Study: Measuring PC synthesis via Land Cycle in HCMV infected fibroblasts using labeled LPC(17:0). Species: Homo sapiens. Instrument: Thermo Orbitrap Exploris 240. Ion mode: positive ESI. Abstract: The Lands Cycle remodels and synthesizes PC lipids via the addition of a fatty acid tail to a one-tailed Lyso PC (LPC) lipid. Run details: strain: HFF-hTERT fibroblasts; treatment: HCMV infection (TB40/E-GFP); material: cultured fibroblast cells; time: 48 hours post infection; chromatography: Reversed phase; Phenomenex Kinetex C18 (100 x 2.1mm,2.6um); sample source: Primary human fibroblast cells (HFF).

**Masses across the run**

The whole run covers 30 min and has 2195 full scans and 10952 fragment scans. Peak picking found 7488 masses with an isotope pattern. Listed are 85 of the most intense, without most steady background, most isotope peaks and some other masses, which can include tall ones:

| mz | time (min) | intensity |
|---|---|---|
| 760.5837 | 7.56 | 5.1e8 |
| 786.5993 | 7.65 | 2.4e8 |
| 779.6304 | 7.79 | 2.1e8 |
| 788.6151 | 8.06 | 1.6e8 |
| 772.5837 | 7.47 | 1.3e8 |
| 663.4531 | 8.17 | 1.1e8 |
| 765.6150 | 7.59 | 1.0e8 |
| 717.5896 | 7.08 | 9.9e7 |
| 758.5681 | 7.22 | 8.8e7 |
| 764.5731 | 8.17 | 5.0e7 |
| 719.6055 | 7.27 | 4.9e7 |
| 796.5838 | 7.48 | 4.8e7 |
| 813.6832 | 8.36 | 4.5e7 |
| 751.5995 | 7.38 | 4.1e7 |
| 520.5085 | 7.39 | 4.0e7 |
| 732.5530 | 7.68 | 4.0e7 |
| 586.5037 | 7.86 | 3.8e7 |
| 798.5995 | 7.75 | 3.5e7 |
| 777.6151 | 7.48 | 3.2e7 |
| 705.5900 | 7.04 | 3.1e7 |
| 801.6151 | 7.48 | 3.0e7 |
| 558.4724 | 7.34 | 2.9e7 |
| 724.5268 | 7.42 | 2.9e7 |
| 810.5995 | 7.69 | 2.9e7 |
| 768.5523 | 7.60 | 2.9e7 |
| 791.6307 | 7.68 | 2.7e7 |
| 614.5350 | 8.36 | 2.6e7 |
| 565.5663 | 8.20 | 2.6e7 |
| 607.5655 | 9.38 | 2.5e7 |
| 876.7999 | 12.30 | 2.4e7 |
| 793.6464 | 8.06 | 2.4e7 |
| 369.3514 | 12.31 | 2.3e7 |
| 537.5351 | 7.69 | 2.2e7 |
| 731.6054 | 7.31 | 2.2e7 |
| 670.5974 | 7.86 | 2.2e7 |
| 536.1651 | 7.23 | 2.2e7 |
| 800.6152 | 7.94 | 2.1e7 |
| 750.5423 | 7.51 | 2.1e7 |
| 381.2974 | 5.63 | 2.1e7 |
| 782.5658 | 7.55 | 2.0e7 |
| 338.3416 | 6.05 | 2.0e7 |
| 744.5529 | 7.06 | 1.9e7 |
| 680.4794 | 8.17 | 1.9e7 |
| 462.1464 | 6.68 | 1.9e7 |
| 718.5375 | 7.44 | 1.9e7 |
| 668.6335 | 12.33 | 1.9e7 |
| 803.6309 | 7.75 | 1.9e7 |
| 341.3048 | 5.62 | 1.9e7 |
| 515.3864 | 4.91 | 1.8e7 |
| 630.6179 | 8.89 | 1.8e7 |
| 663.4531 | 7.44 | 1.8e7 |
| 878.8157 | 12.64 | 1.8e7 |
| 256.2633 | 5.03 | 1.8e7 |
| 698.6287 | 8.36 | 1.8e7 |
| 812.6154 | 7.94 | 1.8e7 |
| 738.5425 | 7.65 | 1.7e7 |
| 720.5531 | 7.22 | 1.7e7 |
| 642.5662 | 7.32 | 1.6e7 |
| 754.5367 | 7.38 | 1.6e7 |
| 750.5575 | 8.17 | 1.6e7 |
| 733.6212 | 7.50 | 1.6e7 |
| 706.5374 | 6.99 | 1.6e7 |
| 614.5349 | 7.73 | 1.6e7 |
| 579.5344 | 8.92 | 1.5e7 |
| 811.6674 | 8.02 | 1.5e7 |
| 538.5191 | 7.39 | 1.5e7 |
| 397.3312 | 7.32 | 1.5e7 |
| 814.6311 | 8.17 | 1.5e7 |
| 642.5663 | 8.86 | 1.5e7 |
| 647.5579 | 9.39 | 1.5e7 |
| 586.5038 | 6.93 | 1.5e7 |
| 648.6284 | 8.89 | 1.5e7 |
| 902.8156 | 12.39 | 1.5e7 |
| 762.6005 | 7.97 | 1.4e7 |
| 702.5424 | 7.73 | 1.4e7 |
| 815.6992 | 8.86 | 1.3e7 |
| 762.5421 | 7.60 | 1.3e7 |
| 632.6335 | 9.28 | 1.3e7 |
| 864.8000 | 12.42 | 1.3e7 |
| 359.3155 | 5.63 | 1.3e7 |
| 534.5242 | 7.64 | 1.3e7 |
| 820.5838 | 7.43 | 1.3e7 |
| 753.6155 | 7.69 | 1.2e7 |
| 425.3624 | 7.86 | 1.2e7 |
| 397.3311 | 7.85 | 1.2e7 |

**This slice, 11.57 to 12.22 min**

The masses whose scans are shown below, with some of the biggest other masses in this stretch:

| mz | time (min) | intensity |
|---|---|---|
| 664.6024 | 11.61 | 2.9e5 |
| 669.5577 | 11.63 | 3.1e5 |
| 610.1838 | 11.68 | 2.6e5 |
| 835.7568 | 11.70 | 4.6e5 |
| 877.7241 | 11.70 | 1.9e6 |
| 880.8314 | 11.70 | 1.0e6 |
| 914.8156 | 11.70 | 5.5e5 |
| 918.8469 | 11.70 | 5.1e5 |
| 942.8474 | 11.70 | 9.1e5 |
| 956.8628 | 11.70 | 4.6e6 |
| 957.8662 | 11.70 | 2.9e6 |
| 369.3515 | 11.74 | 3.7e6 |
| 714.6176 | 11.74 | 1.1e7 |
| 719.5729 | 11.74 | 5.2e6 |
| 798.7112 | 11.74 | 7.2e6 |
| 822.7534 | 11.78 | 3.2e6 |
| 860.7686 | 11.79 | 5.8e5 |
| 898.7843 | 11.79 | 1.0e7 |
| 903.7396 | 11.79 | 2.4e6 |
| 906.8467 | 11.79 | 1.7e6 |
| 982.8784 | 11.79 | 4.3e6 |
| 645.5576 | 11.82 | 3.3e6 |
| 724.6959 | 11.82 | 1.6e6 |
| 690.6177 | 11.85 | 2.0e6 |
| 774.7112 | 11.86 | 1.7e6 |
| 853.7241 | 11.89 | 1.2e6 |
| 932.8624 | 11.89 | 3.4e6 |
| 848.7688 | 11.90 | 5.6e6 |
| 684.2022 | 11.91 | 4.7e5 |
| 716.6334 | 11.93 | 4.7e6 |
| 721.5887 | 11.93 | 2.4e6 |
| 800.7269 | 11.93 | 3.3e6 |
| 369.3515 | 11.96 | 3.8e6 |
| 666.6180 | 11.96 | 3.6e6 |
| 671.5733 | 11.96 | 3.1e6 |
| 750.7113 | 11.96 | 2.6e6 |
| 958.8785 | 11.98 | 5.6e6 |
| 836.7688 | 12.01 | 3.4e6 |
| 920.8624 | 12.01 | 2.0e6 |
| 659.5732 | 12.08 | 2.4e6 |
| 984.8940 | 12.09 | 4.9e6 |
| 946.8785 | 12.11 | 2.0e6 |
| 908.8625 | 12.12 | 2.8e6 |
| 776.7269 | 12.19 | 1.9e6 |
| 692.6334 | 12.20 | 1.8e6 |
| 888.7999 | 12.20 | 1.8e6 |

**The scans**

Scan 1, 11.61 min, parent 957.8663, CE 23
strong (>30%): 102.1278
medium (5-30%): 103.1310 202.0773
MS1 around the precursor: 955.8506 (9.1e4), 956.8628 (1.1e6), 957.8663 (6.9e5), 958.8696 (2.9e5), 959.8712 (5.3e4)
Composition C61H114NO6+; not identified further. What was isolated is the M+1 isotope of that ion. Estimated probability 0.94.

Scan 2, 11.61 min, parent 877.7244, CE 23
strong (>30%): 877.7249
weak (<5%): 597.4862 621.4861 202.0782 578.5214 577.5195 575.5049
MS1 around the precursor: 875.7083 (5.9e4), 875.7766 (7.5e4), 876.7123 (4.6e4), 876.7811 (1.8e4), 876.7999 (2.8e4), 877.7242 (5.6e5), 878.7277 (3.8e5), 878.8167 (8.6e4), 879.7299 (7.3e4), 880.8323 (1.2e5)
Tentative composition C55H98NaO6+.
Annotated peaks: m/z 877.7249 precursor; m/z 621.4861 C39H66NaO4+; m/z 577.5195 C37H69O4+; m/z 575.5049 C37H67O4+; m/z 202.0782 C16H10+•

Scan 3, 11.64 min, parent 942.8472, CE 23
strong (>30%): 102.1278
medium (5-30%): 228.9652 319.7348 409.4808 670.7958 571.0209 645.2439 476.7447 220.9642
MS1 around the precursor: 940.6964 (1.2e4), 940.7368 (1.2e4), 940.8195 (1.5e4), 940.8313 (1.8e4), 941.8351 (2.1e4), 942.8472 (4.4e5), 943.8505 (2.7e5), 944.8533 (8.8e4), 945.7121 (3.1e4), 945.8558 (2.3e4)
Tentative composition C60H112NO6+.

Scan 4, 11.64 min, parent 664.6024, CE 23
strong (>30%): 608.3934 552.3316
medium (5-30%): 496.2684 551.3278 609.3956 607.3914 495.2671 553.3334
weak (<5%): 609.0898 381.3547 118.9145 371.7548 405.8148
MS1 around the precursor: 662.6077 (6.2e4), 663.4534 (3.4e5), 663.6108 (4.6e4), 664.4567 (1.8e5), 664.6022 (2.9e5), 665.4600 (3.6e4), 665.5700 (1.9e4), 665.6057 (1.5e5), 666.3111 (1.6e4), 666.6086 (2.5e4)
Composition C45H78NO2+; not identified further. Another ion of the same compound would help confirm this. Some main peaks are unassigned, so the spectrum may be mixed.

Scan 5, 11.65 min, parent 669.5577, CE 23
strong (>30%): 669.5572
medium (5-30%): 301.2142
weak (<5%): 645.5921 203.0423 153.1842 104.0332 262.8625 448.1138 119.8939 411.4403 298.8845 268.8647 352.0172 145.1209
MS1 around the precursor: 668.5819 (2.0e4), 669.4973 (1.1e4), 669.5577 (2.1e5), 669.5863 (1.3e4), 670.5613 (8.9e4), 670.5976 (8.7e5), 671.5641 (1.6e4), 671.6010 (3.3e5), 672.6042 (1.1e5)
Composition C45H74NaO2+; not identified further. A better scan would help confirm this.

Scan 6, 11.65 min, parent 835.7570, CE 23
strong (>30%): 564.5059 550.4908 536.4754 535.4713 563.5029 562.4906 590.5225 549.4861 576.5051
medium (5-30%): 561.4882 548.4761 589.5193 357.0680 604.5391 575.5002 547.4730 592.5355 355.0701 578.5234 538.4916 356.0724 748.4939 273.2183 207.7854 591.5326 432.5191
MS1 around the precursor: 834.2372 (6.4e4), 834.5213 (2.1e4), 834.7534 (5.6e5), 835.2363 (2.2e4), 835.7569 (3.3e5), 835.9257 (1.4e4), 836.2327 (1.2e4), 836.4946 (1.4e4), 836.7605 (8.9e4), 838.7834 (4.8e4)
Composition C52H100NO6+; not identified further. What was isolated is the M+1 isotope of that ion.

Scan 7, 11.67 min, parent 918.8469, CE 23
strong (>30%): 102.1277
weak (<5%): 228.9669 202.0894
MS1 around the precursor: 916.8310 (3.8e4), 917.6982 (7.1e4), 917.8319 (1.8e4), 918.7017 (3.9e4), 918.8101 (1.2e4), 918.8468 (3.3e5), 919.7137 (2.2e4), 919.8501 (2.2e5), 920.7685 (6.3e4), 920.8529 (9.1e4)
Tentative composition C58H112NO6+. Estimated probability 0.64.

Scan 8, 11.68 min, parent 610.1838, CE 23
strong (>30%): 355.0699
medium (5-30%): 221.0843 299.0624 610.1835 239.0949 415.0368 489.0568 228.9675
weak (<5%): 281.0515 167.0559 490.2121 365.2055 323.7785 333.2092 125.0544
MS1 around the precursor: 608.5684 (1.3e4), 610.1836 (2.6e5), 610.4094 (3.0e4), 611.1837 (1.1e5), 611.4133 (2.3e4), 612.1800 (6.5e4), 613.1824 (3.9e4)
Likely siloxane background ion. Estimated probability 0.95.

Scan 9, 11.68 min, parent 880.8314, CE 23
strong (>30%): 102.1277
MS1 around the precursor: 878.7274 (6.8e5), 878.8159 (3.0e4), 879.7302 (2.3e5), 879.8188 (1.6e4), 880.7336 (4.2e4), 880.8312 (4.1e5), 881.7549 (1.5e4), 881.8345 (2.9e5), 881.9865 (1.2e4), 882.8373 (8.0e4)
Composition C55H110NO6+; not identified further. Estimated probability 0.94.

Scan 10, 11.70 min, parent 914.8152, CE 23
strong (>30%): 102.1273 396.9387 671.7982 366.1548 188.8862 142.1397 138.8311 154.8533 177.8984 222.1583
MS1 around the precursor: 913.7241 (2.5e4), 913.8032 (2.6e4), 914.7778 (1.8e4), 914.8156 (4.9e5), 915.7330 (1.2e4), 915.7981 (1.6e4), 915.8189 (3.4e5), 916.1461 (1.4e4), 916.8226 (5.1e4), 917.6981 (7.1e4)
Tentative composition C58H108NO6+.

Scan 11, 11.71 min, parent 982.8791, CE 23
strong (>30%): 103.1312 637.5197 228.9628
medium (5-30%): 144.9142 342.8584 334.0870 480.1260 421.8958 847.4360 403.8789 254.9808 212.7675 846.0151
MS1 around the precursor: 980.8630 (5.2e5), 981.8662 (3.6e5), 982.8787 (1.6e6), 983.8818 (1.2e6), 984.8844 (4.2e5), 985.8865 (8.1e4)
Tentative composition C63H116NO6+. Some main peaks are unassigned, so the spectrum may be mixed.

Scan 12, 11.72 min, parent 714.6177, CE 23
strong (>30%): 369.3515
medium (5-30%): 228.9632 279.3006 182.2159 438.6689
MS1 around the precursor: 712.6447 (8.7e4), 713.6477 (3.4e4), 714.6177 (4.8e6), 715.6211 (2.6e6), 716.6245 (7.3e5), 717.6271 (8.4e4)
[M+NH4]+ of CE 22:6, C49H76O2 (rule-based lipid annotation).
Annotated peaks: m/z 369.3515 C27H45+

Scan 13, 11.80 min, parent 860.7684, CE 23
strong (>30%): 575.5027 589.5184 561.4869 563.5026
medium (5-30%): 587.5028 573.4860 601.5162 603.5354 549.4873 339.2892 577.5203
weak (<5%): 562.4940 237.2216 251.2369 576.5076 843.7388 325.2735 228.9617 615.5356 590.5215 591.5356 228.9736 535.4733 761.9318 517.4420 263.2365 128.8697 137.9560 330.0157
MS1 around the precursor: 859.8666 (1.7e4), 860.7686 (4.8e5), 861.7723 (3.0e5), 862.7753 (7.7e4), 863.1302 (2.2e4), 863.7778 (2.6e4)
[M+NH4]+ of TG 51:3, C54H98O6 (rule-based lipid annotation). Only the total of carbons and double bonds is known.
Annotated peaks: m/z 603.5354 C39H71O4+; m/z 589.5184 C38H69O4+; m/z 587.5028 C38H67O4+; m/z 577.5203 C37H69O4+; m/z 575.5027 C37H67O4+; m/z 573.4860 C37H65O4+; m/z 563.5026 C36H67O4+; m/z 561.4869 C36H65O4+; m/z 549.4873 C35H65O4+; m/z 339.2892 C21H39O3+; m/z 251.2369 C17H31O+; m/z 237.2216 C16H29O+

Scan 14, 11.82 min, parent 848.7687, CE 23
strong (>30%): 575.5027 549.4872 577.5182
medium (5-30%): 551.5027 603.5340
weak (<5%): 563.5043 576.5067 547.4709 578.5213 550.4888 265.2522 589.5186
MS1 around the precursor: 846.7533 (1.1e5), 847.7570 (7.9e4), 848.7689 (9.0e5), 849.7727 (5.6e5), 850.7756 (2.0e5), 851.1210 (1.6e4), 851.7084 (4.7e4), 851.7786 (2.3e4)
[M+NH4]+ of TG 50:2, C53H98O6 (rule-based lipid annotation).
Annotated peaks: m/z 603.5340 C39H71O4+; m/z 577.5182 C37H69O4+; m/z 575.5027 C37H67O4+; m/z 563.5043 C36H67O4+; m/z 551.5027 C35H67O4+; m/z 549.4872 C35H65O4+

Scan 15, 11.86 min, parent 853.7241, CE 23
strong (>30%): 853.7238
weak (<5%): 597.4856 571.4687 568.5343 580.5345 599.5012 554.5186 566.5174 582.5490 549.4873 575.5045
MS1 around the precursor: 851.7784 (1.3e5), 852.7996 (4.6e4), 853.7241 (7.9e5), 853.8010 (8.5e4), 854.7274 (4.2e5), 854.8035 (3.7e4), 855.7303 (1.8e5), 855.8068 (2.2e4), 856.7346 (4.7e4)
Comes out with scan 14, and the two masses fit one molecule, C53H98O6, as [M+NH4]+ there and [M+Na]+ here. So this ion is probably C53H98NaO6+.
Annotated peaks: m/z 853.7238 precursor; m/z 597.4856 C37H66NaO4+; m/z 575.5045 C37H67O4+; m/z 571.4687 C35H64NaO4+; m/z 549.4873 C35H65O4+

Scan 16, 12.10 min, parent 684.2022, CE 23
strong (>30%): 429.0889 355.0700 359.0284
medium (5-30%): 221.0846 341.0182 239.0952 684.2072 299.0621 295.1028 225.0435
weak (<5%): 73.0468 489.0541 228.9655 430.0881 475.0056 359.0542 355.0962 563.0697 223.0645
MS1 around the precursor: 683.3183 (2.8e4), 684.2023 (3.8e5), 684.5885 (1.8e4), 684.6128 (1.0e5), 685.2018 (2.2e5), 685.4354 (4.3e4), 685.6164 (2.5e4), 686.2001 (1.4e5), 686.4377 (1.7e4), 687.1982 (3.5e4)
Likely siloxane background ion. Estimated probability 0.95.

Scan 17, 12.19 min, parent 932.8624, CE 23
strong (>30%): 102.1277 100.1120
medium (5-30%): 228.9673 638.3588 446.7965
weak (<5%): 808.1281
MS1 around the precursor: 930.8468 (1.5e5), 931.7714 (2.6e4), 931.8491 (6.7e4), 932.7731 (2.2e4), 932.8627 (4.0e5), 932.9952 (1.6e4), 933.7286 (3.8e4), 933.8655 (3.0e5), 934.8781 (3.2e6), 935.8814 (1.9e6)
Tentative composition C59H114NO6+. Estimated probability 0.85.

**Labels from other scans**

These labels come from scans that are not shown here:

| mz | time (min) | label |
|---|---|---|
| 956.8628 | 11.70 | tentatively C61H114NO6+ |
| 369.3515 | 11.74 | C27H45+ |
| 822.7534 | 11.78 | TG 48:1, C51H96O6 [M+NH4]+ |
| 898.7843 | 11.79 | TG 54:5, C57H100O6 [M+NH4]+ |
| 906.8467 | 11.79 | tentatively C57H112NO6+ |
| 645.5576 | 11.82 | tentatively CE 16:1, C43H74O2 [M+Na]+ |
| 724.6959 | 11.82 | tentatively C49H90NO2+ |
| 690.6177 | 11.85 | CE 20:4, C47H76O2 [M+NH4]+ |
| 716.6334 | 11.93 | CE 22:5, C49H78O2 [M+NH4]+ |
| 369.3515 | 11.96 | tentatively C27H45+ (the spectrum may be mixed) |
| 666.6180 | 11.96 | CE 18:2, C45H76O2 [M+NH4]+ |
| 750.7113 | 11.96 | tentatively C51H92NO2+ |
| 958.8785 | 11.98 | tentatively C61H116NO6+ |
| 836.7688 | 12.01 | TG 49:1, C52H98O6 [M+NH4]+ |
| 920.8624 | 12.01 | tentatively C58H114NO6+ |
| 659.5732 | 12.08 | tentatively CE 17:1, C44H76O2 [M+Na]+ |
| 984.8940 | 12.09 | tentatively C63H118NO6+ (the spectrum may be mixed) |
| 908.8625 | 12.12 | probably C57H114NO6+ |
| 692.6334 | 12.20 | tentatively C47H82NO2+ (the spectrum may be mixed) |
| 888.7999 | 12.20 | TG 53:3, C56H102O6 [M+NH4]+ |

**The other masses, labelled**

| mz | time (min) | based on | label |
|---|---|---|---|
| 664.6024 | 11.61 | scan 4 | probably C45H78NO2+ (the spectrum may be mixed) |
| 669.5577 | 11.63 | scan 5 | probably C45H74NaO2+ |
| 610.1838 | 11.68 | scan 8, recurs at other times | probably a siloxane background ion (perhaps background, or a peak's tail) |
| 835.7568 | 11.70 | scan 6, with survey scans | probably an isotope peak of 834.7534 |
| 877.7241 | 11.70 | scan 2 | tentatively C55H98NaO6+ |
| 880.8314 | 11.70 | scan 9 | C55H110NO6+ |
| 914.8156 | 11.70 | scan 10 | tentatively C58H108NO6+ |
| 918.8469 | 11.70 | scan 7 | tentatively C58H112NO6+ |
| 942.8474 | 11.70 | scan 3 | tentatively C60H112NO6+ |
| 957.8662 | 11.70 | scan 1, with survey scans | probably an isotope peak of 956.8628 |
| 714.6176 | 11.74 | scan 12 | CE 22:6, C49H76O2 [M+NH4]+ |
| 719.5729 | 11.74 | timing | probably [M+Na]+ of the molecule that gives 714.6176 (CE 22:6) |
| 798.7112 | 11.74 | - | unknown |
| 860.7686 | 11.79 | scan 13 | TG 51:3, C54H98O6 [M+NH4]+ |
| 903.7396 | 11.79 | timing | probably [M+Na]+ of the molecule that gives 898.7843 (TG 54:5) |
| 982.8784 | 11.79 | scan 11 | tentatively C63H116NO6+ (the spectrum may be mixed) |
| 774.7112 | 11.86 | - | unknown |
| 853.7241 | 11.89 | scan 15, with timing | probably [M+Na]+ of the molecule that gives 848.7688 (TG 50:2) |
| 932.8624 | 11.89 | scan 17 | tentatively C59H114NO6+ |
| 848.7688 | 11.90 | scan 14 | TG 50:2, C53H98O6 [M+NH4]+ |
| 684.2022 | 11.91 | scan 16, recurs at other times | probably a siloxane background ion (perhaps background, or a peak's tail) |
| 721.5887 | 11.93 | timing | probably [M+Na]+ of the molecule that gives 716.6334 (CE 22:5) |
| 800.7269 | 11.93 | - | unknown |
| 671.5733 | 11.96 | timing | probably [M+Na]+ of the molecule that gives 666.6180 (CE 18:2) |
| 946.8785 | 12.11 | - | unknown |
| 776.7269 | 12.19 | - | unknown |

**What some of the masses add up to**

- At 11.74 min, 2 masses probably come from one molecule, CE 22:6 (C49H76O2): 714.6176 [M+NH4]+ and 719.5729 [M+Na]+.
- At 11.79 min, 2 masses probably come from one molecule, TG 54:5 (C57H100O6): 898.7843 [M+NH4]+ and 903.7396 [M+Na]+.
- At 11.90 min, 2 masses probably come from one molecule, TG 50:2 (C53H98O6): 848.7688 [M+NH4]+ and 853.7241 [M+Na]+.
- At 11.93 min, 2 masses probably come from one molecule, CE 22:5 (C49H78O2): 716.6334 [M+NH4]+ and 721.5887 [M+Na]+.
- At 11.96 min, 2 masses probably come from one molecule, CE 18:2 (C45H76O2): 666.6180 [M+NH4]+ and 671.5733 [M+Na]+.